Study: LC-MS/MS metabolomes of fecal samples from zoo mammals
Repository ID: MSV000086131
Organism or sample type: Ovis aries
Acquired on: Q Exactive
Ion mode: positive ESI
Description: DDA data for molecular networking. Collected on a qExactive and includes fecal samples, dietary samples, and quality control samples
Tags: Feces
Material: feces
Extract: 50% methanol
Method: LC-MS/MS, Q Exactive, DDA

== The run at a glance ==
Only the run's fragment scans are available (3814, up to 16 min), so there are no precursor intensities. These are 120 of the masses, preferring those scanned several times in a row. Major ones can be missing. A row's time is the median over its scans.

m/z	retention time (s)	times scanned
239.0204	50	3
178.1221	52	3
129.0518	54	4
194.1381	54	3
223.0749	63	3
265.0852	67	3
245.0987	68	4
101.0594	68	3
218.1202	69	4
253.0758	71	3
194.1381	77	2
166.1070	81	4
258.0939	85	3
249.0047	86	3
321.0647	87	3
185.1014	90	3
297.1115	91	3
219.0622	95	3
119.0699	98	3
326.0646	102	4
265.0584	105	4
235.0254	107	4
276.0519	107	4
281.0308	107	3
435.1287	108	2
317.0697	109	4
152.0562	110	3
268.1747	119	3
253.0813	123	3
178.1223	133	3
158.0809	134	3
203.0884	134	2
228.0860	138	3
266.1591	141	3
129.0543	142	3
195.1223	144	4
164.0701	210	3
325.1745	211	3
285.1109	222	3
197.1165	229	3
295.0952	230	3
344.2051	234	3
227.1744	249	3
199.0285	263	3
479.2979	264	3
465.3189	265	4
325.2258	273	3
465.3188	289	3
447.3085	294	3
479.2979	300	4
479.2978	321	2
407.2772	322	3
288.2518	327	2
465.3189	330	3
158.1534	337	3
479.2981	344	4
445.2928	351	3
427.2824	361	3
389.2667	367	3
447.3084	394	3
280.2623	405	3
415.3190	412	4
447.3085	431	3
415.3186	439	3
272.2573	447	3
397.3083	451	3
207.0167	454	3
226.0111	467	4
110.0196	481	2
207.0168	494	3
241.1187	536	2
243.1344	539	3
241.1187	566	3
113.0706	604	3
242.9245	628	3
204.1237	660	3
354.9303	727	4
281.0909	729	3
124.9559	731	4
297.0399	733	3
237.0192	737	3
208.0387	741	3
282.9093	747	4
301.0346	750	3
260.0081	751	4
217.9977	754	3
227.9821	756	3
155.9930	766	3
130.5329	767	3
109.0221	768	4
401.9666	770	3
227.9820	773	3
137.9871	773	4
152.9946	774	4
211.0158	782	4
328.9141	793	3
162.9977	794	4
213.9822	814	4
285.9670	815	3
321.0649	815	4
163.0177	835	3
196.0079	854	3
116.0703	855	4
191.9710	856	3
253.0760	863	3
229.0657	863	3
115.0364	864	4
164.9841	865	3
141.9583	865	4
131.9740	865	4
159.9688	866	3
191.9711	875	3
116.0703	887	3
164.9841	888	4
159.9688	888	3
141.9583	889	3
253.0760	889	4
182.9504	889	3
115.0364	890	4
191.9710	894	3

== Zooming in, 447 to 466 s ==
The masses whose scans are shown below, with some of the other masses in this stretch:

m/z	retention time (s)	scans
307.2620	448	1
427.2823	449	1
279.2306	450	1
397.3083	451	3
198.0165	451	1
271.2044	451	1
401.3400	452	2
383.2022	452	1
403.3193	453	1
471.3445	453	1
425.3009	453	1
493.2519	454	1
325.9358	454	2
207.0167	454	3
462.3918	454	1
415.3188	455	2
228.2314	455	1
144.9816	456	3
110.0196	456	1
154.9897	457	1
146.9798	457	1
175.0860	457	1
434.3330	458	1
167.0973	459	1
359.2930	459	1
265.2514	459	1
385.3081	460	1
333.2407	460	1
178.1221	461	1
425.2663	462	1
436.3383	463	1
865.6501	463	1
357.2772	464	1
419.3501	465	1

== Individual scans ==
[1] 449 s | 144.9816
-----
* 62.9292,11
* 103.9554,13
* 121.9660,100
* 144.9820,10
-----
Reads as inorganic or metal-containing ion.

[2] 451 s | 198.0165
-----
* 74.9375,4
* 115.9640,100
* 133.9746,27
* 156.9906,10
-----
Reads as inorganic or metal-containing ion.

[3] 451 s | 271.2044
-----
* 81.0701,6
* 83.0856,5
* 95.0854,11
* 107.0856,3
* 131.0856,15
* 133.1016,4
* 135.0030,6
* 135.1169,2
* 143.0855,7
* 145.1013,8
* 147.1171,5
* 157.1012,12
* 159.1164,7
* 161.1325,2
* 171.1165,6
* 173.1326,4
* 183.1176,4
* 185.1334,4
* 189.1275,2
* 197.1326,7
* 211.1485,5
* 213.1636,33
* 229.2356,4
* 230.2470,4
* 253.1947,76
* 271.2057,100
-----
Composition C19H27O+; not identified further. Class: Steroids and steroid derivatives. Possibly formed in the source.
Assigned peaks: 271.2057 = precursor; 253.1947 = C19H25+; 213.1636 = C16H21+; 211.1485 = C16H19+; 197.1326 = C15H17+; 183.1176 = C14H15+; 173.1326 = C13H17+; 171.1165 = C13H15+; 159.1164 = C12H15+; 157.1012 = C12H13+; 147.1171 = C11H15+; 145.1013 = C11H13+; 143.0855 = C11H11+; 133.1016 = C10H13+; 131.0856 = C10H11+; 95.0854 = C7H11+; 83.0856 = C6H11+; 81.0701 = C6H9+

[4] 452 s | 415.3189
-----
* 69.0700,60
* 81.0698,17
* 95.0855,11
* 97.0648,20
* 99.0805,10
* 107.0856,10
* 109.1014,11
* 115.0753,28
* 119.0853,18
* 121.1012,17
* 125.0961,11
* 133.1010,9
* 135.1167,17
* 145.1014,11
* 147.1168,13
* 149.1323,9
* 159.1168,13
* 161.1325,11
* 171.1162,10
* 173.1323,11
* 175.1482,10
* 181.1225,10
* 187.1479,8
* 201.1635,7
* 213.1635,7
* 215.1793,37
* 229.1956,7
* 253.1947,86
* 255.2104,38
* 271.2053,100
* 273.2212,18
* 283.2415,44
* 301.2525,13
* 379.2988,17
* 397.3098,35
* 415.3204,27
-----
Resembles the [M+H]+ spectrum of 24-oxocholesterol (LMST01010133) (CC(C)C(=O)CCC(C)C1CCC2C3CC=C4CC(O)CCC4(C)C3CCC12C, m/z 401.3414); the precursor differs by +O -H2. That gives C27H42O3 ([M+H]+). The scaffold is a hypothesis.
Assigned peaks: 415.3204 = precursor; 397.3098 = C27H41O2+; 379.2988 = C27H39O+; 283.2415 = C21H31+; 273.2212 = C19H29O+; 271.2053 = C19H27O+; 255.2104 = C19H27+; 253.1947 = C19H25+; 215.1793 = C16H23+; 213.1635 = C16H21+; 201.1635 = C15H21+; 187.1479 = C14H19+; 175.1482 = C13H19+; 173.1323 = C13H17+; 161.1325 = C12H17+; 159.1168 = C12H15+; 149.1323 = C11H17+; 147.1168 = C11H15+; 145.1014 = C11H13+; 135.1167 = C10H15+; 133.1010 = C10H13+; 125.0961 = C8H13O+; 121.1012 = C9H13+; 119.0853 = C9H11+; 109.1014 = C8H13+; 107.0856 = C8H11+; 95.0855 = C7H11+; 81.0698 = C6H9+; 69.0700 = C5H9+

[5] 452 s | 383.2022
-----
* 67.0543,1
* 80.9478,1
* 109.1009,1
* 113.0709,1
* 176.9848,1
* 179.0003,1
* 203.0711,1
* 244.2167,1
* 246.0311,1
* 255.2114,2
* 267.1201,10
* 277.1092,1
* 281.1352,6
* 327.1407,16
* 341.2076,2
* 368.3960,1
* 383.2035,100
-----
[M+Na]+ of C18H32O7; best candidate, uncertain: Tributyl citrate, CCCCOC(=O)CC(O)(CC(=O)OCCCC)C(=O)OCCCC. Class: Carboxylic acids and derivatives.
Ranked candidates for C18H32O7 [M+Na]+: Tributyl citrate, CCCCOC(=O)CC(O)(CC(=O)OCCCC)C(=O)OCCCC 0.70; tris(2-methylpropyl) 2-hydroxypropane-1,2,3-tricarboxylate, CC(C)COC(=O)CC(O)(CC(=O)OCC(C)C)C(=O)OCC(C)C 0.12; CCCCOC(=O)CC(CCCC)(OCC(=O)O)C(=O)OCCCC 0.03; other 0.15
Assigned peaks: 383.2035 = precursor; 327.1407 = C14H24NaO7+; 281.1352 = C13H22NaO5+; 267.1201 = C12H20NaO5+; 203.0711 = C12H11O3+; 109.1009 = C8H13+; 67.0543 = C5H7+

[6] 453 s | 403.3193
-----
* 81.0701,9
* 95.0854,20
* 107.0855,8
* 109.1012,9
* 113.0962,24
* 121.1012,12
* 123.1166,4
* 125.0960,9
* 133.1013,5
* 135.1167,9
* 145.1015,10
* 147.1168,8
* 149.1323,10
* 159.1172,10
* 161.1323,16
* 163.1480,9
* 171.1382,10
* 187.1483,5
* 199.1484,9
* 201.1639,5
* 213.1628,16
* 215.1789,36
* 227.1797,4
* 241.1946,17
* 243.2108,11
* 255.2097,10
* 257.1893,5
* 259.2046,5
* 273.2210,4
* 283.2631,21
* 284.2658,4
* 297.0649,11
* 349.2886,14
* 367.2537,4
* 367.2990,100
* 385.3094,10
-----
Composition C26H43O3+; not identified further. Class: Steroids and steroid derivatives.
Ranked candidates for C26H44O4 [M+H-H2O]+: CCC(=O)CCC(C)C1CCC2C3C(O)CC4CC(O)CCC4(C)C3CC(O)C12C 0.11; other 0.89
Assigned peaks: 385.3094 = C26H41O2+; 367.2990 = C26H39O+; 349.2886 = C26H37+; 283.2631 = C18H35O2+; 273.2210 = C19H29O+; 259.2046 = C18H27O+; 257.1893 = C18H25O+; 255.2097 = C19H27+; 243.2108 = C18H27+; 241.1946 = C18H25+; 227.1797 = C17H23+; 215.1789 = C16H23+; 213.1628 = C16H21+; 201.1639 = C15H21+; 199.1484 = C15H19+; 187.1483 = C14H19+; 171.1382 = C10H19O2+; 163.1480 = C12H19+; 161.1323 = C12H17+; 159.1172 = C12H15+; 149.1323 = C11H17+; 147.1168 = C11H15+; 145.1015 = C11H13+; 135.1167 = C10H15+; 133.1013 = C10H13+; 125.0960 = C8H13O+; 123.1166 = C9H15+; 121.1012 = C9H13+; 113.0962 = C7H13O+; 109.1012 = C8H13+; 107.0855 = C8H11+; 95.0854 = C7H11+; 81.0701 = C6H9+

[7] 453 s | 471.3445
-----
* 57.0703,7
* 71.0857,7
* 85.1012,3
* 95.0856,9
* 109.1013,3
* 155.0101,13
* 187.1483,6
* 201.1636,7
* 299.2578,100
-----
Best ion formula, uncertain: C30H47O4+. This ion alone may not settle the call.
Assigned peaks: 299.2578 = C18H35O3+; 201.1636 = C15H21+; 187.1483 = C14H19+; 95.0856 = C7H11+; 71.0857 = C5H11+; 57.0703 = C4H9+

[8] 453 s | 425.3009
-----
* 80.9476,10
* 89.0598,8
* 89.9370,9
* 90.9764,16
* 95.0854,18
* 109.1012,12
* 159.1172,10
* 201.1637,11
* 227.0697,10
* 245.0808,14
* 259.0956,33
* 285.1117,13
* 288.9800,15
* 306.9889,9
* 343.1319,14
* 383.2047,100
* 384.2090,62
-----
Low-mass fragments fit 159.1172 C12H15+, 109.1012 C8H13+, 95.0854 C7H11+, 89.0598 C4H9O2+. Formula: undetermined. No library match.

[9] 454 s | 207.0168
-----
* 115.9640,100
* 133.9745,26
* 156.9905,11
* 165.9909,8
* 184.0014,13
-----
Reads as inorganic or metal-containing ion.

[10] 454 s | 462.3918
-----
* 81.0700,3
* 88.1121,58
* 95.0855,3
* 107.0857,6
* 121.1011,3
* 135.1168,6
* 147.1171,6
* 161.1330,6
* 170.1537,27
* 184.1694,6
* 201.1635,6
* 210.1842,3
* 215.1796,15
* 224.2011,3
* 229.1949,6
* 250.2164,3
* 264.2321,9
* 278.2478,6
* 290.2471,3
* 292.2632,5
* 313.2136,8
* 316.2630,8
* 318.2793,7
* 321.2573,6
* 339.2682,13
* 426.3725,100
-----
Ion C29H52NO3+, likely [M+H]+ of C29H51NO3; structure open. Class: Steroids and steroid derivatives.
Assigned peaks: 426.3725 = C29H48NO+; 318.2793 = C21H36NO+; 316.2630 = C21H34NO+; 292.2632 = C19H34NO+; 278.2478 = C18H32NO+; 264.2321 = C17H30NO+; 229.1949 = C17H25+; 215.1796 = C16H23+; 201.1635 = C15H21+; 184.1694 = C11H22NO+; 170.1537 = C10H20NO+; 161.1330 = C12H17+; 147.1171 = C11H15+; 135.1168 = C10H15+; 107.0857 = C8H11+; 88.1121 = C5H14N+

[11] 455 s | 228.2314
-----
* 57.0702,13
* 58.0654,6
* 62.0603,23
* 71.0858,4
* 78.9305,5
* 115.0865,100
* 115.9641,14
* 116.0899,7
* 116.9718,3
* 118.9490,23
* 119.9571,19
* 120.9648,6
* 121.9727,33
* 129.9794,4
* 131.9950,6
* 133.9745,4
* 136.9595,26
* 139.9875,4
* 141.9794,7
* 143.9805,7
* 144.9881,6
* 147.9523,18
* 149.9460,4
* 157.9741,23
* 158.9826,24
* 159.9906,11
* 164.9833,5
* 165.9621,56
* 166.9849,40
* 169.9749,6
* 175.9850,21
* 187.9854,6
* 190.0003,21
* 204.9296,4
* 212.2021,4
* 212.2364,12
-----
Best ion formula, uncertain: C14H30NO+. This scan alone may not settle the call. Some main peaks are unassigned, so the spectrum may be mixed.

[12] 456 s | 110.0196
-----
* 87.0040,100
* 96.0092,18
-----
Reads as inorganic or metal-containing ion.

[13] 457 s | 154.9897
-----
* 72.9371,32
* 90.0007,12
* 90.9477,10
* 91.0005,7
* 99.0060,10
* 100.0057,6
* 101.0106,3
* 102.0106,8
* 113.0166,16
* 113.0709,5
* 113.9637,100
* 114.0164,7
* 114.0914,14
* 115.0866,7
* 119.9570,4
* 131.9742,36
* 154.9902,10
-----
Reads as iron adduct ion (FeC4H7N2O+).

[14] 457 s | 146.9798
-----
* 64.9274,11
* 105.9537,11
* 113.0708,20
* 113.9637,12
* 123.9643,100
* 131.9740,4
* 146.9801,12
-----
Reads as inorganic or metal-containing ion.

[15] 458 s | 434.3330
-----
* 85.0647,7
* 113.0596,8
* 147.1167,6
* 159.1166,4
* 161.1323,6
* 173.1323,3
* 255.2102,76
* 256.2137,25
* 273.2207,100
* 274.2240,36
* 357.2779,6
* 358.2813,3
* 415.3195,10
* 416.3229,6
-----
Low-mass fragments fit 161.1323 C12H17+, 147.1167 C11H15+, 113.0596 C6H9O2+, 85.0647 C5H9O+. Formula: undetermined. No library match.

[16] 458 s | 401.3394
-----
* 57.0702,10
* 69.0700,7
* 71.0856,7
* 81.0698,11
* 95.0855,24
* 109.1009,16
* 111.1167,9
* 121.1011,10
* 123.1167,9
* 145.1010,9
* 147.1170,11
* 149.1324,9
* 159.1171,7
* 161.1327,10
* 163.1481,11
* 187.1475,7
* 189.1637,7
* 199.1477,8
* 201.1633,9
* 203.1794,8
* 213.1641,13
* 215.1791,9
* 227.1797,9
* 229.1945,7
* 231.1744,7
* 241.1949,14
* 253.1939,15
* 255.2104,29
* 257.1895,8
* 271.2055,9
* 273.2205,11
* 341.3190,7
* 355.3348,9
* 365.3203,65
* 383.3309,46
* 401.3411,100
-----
Composition C27H45O2+; not identified further. Class: Steroids and steroid derivatives.
Ranked candidates for C27H46O3 [M+H-H2O]+: 7alpha,25-dihydroxycholesterol, CC(CCCC(C)(C)O)C1CCC2C3C(O)C=C4CC(O)CCC4(C)C3CCC12C 0.17; CC(C)CCCC(C)C1C(O)(O)CC2C3CC(=O)C4CCCCC4(C)C3CCC21C 0.09; 16beta,20S-dihydroxy-5-alpha-cholestan-3-one, CC(C)CCCC(C)(O)C1C(O)CC2C3CCC4CC(=O)CCC4(C)C3CCC21C 0.04; other 0.70
Assigned peaks: 401.3411 = precursor; 383.3309 = C27H43O+; 365.3203 = C27H41+; 355.3348 = C26H43+; 341.3190 = C25H41+; 273.2205 = C19H29O+; 271.2055 = C19H27O+; 257.1895 = C18H25O+; 255.2104 = C19H27+; 241.1949 = C18H25+; 231.1744 = C16H23O+; 229.1945 = C17H25+; 227.1797 = C17H23+; 215.1791 = C16H23+; 213.1641 = C16H21+; 203.1794 = C15H23+; 201.1633 = C15H21+; 199.1477 = C15H19+; 189.1637 = C14H21+; 187.1475 = C14H19+; 163.1481 = C12H19+; 161.1327 = C12H17+; 159.1171 = C12H15+; 149.1324 = C11H17+; 147.1170 = C11H15+; 145.1010 = C11H13+; 123.1167 = C9H15+; 121.1011 = C9H13+; 111.1167 = C8H15+; 109.1009 = C8H13+; 95.0855 = C7H11+; 81.0698 = C6H9+; 71.0856 = C5H11+; 69.0700 = C5H9+; 57.0702 = C4H9+

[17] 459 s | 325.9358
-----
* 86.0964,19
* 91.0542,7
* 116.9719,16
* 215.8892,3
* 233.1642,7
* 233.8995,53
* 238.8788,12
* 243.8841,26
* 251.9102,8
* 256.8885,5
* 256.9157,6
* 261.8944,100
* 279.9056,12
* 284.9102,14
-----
Reads as inorganic or metal-containing ion.

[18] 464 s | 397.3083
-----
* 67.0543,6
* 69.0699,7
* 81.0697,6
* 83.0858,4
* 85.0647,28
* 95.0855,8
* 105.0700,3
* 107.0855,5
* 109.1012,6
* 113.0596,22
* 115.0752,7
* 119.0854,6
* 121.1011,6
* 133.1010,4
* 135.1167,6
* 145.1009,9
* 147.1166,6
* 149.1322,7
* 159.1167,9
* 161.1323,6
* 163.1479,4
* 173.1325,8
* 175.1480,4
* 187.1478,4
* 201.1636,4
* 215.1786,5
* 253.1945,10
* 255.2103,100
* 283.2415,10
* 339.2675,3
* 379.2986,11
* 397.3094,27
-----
Comes out with scan 4, and together they fit one molecule, C27H42O3, as [M+H]+ there and [M+H-H2O]+ here. So this ion is probably C27H41O2+.
Assigned peaks: 397.3094 = precursor; 379.2986 = C27H39O+; 283.2415 = C21H31+; 255.2103 = C19H27+; 253.1945 = C19H25+; 215.1786 = C16H23+; 187.1478 = C14H19+; 173.1325 = C13H17+; 161.1323 = C12H17+; 159.1167 = C12H15+; 149.1322 = C11H17+; 147.1166 = C11H15+; 145.1009 = C11H13+; 135.1167 = C10H15+; 133.1010 = C10H13+; 121.1011 = C9H13+; 119.0854 = C9H11+; 115.0752 = C6H11O2+; 113.0596 = C6H9O2+; 109.1012 = C8H13+; 107.0855 = C8H11+; 95.0855 = C7H11+; 85.0647 = C5H9O+; 81.0697 = C6H9+; 69.0699 = C5H9+; 67.0543 = C5H7+

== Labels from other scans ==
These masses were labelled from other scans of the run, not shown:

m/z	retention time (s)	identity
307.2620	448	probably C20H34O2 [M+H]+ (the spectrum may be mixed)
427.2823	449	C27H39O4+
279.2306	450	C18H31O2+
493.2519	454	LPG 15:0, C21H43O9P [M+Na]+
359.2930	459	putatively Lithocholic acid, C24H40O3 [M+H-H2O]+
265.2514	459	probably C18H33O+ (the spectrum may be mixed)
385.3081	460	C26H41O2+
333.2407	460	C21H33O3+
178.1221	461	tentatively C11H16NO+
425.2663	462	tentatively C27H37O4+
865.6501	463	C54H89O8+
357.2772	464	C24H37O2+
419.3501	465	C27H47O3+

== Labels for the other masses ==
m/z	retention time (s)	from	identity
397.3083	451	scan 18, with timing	probably [M+H-H2O]+ of the molecule that gives 415.3188 (C27H42O3)
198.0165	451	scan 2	probably an inorganic or metal-containing ion
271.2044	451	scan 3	C19H27O+
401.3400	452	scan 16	C27H45O2+
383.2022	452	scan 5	tentatively Tributyl citrate, C18H32O7 [M+Na]+, usually a lab contaminant
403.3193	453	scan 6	C26H43O3+
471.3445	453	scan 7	tentatively C30H47O4+
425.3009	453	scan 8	unknown
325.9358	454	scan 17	probably an inorganic or metal-containing ion
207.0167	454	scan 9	probably an inorganic or metal-containing ion
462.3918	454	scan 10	probably C29H51NO3 [M+H]+
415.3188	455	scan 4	probably C27H42O3 [M+H]+
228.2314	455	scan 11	tentatively C14H30NO+ (the spectrum may be mixed)
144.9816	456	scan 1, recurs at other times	probably an inorganic or metal-containing ion (perhaps background, or a peak's tail)
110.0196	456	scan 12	probably an inorganic or metal-containing ion
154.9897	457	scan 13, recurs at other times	probably an iron adduct ion (perhaps background, or a peak's tail)
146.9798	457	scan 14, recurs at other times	probably an inorganic or metal-containing ion (perhaps background, or a peak's tail)
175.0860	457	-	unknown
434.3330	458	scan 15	unknown
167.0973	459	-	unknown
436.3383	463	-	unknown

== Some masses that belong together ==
- At 455 s, 2 masses probably come from one molecule, C27H42O3: 415.3188 [M+H]+ and 397.3083 [M+H-H2O]+.